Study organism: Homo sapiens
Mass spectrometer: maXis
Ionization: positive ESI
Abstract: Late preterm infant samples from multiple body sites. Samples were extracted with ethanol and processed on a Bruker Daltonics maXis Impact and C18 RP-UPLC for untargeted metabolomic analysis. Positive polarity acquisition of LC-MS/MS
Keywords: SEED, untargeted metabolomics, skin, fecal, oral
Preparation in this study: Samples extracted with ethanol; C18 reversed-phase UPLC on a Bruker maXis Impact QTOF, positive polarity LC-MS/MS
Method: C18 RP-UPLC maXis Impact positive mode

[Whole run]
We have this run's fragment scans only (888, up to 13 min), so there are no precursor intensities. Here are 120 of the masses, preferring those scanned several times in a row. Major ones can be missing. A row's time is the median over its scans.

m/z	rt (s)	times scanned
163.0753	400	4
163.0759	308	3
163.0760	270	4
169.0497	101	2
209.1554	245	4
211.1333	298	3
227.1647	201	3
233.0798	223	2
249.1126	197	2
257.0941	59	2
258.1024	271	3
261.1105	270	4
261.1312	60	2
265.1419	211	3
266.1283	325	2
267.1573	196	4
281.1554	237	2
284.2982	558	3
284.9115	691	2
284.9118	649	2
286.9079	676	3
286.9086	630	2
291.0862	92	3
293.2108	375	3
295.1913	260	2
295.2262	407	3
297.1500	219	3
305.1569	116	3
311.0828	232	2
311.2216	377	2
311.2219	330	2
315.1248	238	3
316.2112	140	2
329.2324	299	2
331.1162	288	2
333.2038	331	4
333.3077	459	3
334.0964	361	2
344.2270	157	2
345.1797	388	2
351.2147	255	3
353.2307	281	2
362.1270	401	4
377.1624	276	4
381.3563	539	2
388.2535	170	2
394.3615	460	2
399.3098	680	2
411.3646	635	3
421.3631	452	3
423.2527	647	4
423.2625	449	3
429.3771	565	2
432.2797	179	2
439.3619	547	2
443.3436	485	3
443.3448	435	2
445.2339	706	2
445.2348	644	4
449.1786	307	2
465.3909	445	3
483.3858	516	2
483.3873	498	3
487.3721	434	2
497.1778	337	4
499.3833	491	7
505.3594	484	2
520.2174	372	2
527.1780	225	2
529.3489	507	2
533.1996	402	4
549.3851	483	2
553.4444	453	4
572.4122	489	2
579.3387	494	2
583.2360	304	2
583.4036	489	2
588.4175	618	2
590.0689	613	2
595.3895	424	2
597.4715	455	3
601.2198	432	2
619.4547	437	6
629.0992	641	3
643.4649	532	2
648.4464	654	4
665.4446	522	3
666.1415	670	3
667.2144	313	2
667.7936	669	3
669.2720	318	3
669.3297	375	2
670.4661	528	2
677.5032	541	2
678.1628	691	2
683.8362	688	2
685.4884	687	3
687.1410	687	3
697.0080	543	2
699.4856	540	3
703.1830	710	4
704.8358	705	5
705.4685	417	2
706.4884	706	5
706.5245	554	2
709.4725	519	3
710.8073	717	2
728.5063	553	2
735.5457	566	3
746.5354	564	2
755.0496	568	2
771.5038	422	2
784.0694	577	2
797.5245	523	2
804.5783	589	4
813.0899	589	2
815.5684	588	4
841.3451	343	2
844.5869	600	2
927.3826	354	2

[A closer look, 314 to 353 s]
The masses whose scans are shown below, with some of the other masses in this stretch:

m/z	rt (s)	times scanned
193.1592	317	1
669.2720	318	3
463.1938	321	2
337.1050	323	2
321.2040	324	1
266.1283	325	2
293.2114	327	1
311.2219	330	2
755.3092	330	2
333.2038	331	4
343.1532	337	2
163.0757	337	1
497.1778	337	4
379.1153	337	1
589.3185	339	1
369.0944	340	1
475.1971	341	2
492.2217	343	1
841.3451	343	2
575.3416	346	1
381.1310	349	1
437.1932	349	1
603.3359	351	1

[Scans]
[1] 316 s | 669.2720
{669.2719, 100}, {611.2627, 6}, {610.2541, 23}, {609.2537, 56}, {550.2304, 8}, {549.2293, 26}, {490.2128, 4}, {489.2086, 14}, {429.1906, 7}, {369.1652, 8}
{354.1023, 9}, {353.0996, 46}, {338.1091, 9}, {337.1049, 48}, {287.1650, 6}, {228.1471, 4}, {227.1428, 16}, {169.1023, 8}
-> Best ion formula, uncertain: C30H46NaO15+.
Fragment ions:
  169.1023 C13H13+
  369.1652 C20H26NaO5+
  429.1906 C22H30NaO7+
  489.2086 C24H34NaO9+
  609.2537 C28H42NaO13+ (loss of C2H4O2)
  611.2627 C28H44NaO13+ (loss of C2H2O2)
  669.2719 C30H46NaO15+ precursor

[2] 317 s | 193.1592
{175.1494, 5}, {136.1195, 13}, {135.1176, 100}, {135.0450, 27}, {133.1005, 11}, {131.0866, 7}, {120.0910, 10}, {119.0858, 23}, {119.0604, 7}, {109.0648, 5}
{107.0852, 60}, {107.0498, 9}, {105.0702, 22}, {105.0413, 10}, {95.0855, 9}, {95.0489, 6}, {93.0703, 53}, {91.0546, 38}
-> Composition C13H21O+; not identified further.
Fragment ions:
  91.0546 C7H7+
  93.0703 C7H9+
  95.0489 C6H7O+ (loss of C7H14)
  95.0855 C7H11+ (loss of C6H10O)
  105.0702 C8H9+ (loss of C5H12O)
  107.0498 C7H7O+ (loss of C6H14)
  107.0852 C8H11+ (loss of C5H10O)
  109.0648 C7H9O+ (loss of C6H12)
  119.0858 C9H11+ (loss of C4H10O)
  131.0866 C10H11+
  133.1005 C10H13+ (loss of C3H8O)
  135.1176 C10H15+ (loss of C3H6O)
  175.1494 C13H19+ (loss of H2O)

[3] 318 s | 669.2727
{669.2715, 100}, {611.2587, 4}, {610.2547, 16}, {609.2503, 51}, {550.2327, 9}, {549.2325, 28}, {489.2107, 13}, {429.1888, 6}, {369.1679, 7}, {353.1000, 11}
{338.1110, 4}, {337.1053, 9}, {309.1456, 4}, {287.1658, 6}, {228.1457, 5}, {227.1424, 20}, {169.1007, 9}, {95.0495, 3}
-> Best ion formula, uncertain: C30H46NaO15+.
Fragment ions:
  95.0495 C6H7O+
  287.1658 C18H23O3+
  369.1679 C20H26NaO5+
  429.1888 C22H30NaO7+
  489.2107 C24H34NaO9+
  609.2503 C28H42NaO13+ (loss of C2H4O2)
  669.2715 C30H46NaO15+ precursor

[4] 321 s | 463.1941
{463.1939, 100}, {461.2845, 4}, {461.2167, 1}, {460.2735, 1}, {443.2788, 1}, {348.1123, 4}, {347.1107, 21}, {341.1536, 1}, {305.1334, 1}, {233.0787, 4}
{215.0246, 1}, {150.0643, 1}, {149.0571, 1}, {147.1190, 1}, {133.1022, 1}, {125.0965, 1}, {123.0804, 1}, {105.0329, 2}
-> Likely formula C22H32O9 ([M+Na]+, ion C22H32NaO9+). This scan alone may not settle the call.
Fragment ions:
  123.0804 C8H11O+
  125.0965 C8H13O+
  133.1022 C10H13+
  149.0571 C7H10NaO2+
  341.1536 C15H26NaO7+
  347.1107 C16H20NaO7+
  463.1939 C22H32NaO9+ precursor

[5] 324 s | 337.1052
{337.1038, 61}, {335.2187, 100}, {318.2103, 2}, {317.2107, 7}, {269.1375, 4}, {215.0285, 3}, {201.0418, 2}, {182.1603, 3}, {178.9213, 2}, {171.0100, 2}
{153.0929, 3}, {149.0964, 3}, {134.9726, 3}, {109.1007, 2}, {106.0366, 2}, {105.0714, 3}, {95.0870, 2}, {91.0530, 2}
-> Best ion formula, uncertain: C18H18NaO5+. This scan alone may not settle the call. Much of the strong signal is not assigned to this ion.

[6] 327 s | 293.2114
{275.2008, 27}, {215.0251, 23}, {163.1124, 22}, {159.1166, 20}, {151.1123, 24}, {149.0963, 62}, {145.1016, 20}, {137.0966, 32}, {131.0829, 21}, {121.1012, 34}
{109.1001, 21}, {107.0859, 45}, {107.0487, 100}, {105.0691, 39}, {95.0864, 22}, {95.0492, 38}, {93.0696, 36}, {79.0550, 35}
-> Composition C18H29O3+; not identified further.
Fragment ions:
  79.0550 C6H7+
  93.0696 C7H9+
  95.0492 C6H7O+
  95.0864 C7H11+
  105.0691 C8H9+
  107.0487 C7H7O+
  107.0859 C8H11+
  109.1001 C8H13+
  121.1012 C9H13+
  137.0966 C9H13O+
  145.1016 C11H13+
  149.0963 C10H13O+
  151.1123 C10H15O+
  159.1166 C12H15+
  163.1124 C11H15O+
  275.2008 C18H27O2+ (loss of H2O)

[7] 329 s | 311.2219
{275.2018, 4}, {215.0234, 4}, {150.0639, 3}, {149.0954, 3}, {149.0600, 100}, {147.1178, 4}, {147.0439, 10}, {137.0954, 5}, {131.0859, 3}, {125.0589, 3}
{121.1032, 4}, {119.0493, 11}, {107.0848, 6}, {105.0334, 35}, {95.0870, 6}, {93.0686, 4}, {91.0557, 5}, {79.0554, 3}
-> Composition C18H31O4+; not identified further. This scan alone may not settle the call.
Fragment ions:
  91.0557 C7H7+
  93.0686 C7H9+
  95.0870 C7H11+
  105.0334 C7H5O+
  107.0848 C8H11+
  119.0493 C8H7O+
  121.1032 C9H13+
  137.0954 C9H13O+
  147.0439 C9H7O2+
  149.0600 C9H9O2+
  275.2018 C18H27O2+ (loss of 2 H2O)

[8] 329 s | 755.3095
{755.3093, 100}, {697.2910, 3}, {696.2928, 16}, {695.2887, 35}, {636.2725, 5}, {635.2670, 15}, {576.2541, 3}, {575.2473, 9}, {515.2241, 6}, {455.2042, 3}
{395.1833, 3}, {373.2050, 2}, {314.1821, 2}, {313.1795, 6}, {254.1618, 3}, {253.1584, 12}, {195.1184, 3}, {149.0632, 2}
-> Precursor loses C2H4O2 to 695.2887, C6H12O6 to 575.2473. No formula scored well. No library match.

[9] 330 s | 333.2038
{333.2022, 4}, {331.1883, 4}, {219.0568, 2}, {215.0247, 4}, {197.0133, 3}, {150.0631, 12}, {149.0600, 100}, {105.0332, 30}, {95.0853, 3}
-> Best ion formula, uncertain: C20H29O4+. This scan alone may not settle the call.
Fragment ions:
  105.0332 C7H5O+
  149.0600 C9H9O2+

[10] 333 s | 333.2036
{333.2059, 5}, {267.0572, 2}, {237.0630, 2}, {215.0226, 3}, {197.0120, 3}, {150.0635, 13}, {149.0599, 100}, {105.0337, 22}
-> Best ion formula, uncertain: C20H29O4+. This scan alone may not settle the call.
Fragment ions:
  105.0337 C7H5O+
  149.0599 C9H9O2+
  333.2059 C20H29O4+ precursor

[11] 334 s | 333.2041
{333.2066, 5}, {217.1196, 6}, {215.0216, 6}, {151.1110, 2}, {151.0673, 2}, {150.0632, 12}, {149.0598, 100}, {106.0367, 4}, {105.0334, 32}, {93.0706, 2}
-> Best ion formula, uncertain: C20H29O4+. This scan alone may not settle the call.
Fragment ions:
  105.0334 C7H5O+
  149.0598 C9H9O2+
  333.2066 C20H29O4+ precursor

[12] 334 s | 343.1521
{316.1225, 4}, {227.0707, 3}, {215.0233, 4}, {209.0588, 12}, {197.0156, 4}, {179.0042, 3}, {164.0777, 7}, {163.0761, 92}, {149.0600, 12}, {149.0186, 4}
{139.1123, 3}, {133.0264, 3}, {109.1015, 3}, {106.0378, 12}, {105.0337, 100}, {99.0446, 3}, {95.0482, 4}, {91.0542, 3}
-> Tentatively Di(propylene glycol) dibenzoate, CC(COCC(C)OC(=O)c1ccccc1)OC(=O)c1ccccc1 (C20H22O5, [M+H]+). Class: Benzene and substituted derivatives.
Ranked candidates for C20H22O5 [M+H]+:
  Di(propylene glycol) dibenzoate, CC(COCC(C)OC(=O)c1ccccc1)OC(=O)c1ccccc1 0.58
  2-(2-benzoyloxypropoxy)propyl benzoate, CC(COC(=O)c1ccccc1)OCC(C)OC(=O)c1ccccc1 0.11
  3-(3-benzoyloxypropoxy)propyl benzoate, O=C(OCCCOCCCOC(=O)c1ccccc1)c1ccccc1 0.10
  2-(1-benzoyloxypropan-2-yloxy)propyl benzoate, CC(COC(=O)c1ccccc1)OC(C)COC(=O)c1ccccc1 0.09
  not listed 0.12
Fragment ions:
  105.0337 C7H5O+
  149.0600 C9H9O2+
  163.0761 C10H11O2+
  209.0588 C14H9O2+

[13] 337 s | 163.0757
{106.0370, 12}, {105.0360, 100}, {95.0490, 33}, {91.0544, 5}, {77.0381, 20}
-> Composition C10H11O2+; not identified further. This scan alone may not settle the call. Much of the strong signal is not assigned to this ion.

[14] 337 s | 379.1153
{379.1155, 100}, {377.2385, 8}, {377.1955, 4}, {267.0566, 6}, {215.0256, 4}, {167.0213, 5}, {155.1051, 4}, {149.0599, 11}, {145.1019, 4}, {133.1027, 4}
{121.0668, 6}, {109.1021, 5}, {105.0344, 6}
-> Best ion formula, uncertain: C20H20NaO6+. This scan alone may not settle the call.
Fragment ions:
  105.0344 C7H5O+
  109.1021 C8H13+
  121.0668 C8H9O+
  133.1027 C10H13+
  145.1019 C11H13+
  149.0599 C9H9O2+
  379.1155 C20H20NaO6+ precursor

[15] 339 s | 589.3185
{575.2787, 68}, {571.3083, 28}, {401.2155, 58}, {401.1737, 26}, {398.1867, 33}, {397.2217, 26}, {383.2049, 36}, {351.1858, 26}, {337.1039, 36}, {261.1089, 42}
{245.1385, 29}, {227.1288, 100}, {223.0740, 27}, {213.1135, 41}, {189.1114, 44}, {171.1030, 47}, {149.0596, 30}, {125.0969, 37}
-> Best ion formula, uncertain: C29H49O12+.
Fragment ions:
  125.0969 C8H13O+
  149.0596 C9H9O2+
  171.1030 C9H15O3+
  189.1114 C9H17O4+
  213.1135 C11H17O4+
  223.0740 C15H11O2+
  227.1288 C12H19O4+
  245.1385 C12H21O5+
  383.2049 C20H31O7+
  397.2217 C21H33O7+
  401.2155 C20H33O8+
  571.3083 C29H47O11+ (loss of H2O)

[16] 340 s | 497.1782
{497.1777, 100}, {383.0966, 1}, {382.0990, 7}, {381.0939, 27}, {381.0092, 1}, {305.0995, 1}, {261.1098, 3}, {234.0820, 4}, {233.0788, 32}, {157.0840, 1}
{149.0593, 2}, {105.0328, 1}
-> Likely formula C25H30O9 ([M+Na]+, ion C25H30NaO9+).
Fragment ions:
  157.0840 C6H14NaO3+
  381.0939 C19H18NaO7+
  497.1777 C25H30NaO9+ precursor

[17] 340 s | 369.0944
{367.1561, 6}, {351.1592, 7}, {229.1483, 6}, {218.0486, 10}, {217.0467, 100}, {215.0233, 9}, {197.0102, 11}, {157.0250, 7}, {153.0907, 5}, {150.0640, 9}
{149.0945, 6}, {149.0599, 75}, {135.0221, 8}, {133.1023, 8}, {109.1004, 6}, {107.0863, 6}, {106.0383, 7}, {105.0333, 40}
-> By mass alone: 107.0863 C8H11+. Formula candidates: C15H17N2O9+, score 0.30. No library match.

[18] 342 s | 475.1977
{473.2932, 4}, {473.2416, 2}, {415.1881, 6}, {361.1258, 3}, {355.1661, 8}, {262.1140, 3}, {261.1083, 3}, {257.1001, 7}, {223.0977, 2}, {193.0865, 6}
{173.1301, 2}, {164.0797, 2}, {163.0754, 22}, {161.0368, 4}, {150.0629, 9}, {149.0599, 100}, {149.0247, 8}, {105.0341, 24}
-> Elutes with scan 16, and together they fit one molecule, C25H30O9, as [M+Na]+ there and [M+H]+ here. So this ion is probably C25H31O9+.
Fragment ions:
  105.0341 C7H5O+
  149.0247 C8H5O3+
  149.0599 C9H9O2+
  163.0754 C10H11O2+
  193.0865 C11H13O3+
  257.1001 C12H17O6+

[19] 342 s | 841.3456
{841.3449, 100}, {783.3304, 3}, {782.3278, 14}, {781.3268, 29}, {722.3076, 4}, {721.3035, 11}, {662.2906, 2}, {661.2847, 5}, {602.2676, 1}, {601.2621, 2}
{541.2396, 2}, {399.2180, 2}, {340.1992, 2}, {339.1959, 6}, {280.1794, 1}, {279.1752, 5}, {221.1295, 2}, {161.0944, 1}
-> Precursor loses C2H4O2 to 781.3268, C6H12O6 to 661.2847. No formula scored well. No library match.

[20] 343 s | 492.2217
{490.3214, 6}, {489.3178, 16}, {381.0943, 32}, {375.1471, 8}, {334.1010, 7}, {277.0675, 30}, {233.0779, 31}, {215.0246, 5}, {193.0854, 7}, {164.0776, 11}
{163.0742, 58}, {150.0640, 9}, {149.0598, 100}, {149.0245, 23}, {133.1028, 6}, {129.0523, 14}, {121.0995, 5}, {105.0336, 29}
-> Likely formula C25H30O9 ([M+NH4]+, ion C25H34NO9+). Class: Benzene and substituted derivatives. This ion alone may not settle the call.
Fragment ions:
  105.0336 C7H5O+
  121.0995 C9H13+
  133.1028 C10H13+
  149.0245 C8H5O3+
  149.0598 C9H9O2+
  163.0742 C10H11O2+
  193.0854 C11H13O3+

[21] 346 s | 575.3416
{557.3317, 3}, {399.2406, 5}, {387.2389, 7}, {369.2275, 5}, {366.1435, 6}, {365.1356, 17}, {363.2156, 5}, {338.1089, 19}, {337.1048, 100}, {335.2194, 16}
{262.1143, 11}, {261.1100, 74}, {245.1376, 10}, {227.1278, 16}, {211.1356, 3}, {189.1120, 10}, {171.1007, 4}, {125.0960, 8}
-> Best ion formula, uncertain: C29H51O11+. Much of the strong signal is not assigned to this ion.

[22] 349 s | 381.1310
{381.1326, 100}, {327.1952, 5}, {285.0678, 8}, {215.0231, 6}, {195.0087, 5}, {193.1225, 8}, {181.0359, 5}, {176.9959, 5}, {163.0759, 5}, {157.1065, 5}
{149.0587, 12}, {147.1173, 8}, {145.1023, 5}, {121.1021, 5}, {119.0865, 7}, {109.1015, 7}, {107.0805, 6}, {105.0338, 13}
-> Likely formula C20H22O6 ([M+Na]+, ion C20H22NaO6+). This ion alone may not settle the call.
Fragment ions:
  105.0338 C7H5O+
  109.1015 C8H13+
  119.0865 C9H11+
  121.1021 C9H13+
  145.1023 C11H13+
  147.1173 C11H15+
  163.0759 C10H11O2+
  381.1326 C20H22NaO6+ precursor

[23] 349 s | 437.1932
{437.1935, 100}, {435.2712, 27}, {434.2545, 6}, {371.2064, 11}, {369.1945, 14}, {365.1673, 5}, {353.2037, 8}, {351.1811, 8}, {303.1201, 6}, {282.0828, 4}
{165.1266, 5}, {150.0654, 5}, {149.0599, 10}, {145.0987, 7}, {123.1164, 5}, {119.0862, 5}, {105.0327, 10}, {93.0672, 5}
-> Best ion formula, uncertain: C24H30NaO6+. This scan alone may not settle the call.

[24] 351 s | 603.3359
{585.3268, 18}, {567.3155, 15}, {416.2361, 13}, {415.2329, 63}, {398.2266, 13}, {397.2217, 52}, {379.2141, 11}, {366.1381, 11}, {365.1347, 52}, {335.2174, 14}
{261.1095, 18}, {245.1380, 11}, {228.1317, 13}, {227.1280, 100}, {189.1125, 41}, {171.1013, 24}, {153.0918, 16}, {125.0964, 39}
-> Best ion formula, uncertain: C30H51O12+.
Fragment ions:
  125.0964 C8H13O+
  153.0918 C9H13O2+
  171.1013 C9H15O3+
  189.1125 C9H17O4+
  227.1280 C12H19O4+
  245.1380 C12H21O5+
  261.1095 C15H17O4+
  379.2141 C21H31O6+
  397.2217 C21H33O7+
  415.2329 C21H35O8+
  567.3155 C30H47O10+ (loss of 2 H2O)
  585.3268 C30H49O11+ (loss of H2O)

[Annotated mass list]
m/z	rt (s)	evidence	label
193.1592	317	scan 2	C13H21O+
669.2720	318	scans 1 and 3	tentatively C30H46NaO15+
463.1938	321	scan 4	probably C22H32O9 [M+Na]+
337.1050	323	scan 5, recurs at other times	tentatively C18H18NaO5+ (the spectrum may be mixed) (perhaps background, or a peak's tail)
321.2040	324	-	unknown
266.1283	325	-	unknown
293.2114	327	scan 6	C18H29O3+
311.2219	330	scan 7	probably C18H31O4+
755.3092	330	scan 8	unknown
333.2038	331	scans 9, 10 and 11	tentatively C20H29O4+
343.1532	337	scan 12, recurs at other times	tentatively Di(propylene glycol) dibenzoate, C20H22O5 [M+H]+, usually a lab contaminant (perhaps background, or a peak's tail)
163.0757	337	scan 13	probably C10H11O2+ (the spectrum may be mixed)
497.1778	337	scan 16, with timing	probably [M+Na]+ of the molecule that gives 475.1971 (C25H30O9)
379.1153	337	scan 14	tentatively C20H20NaO6+
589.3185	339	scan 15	tentatively C29H49O12+
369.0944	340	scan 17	unknown
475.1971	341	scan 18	probably C25H30O9 [M+H]+
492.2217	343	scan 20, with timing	probably [M+NH4]+ of the molecule that gives 475.1971 (C25H30O9)
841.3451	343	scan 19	unknown
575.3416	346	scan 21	tentatively C29H51O11+ (the spectrum may be mixed)
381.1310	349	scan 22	probably C20H22O6 [M+Na]+
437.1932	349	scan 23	tentatively C24H30NaO6+
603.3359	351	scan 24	tentatively C30H51O12+

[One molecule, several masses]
- At 341 s, 3 masses probably come from one molecule, C25H30O9: 475.1971 [M+H]+, 497.1778 [M+Na]+ and 492.2217 [M+NH4]+.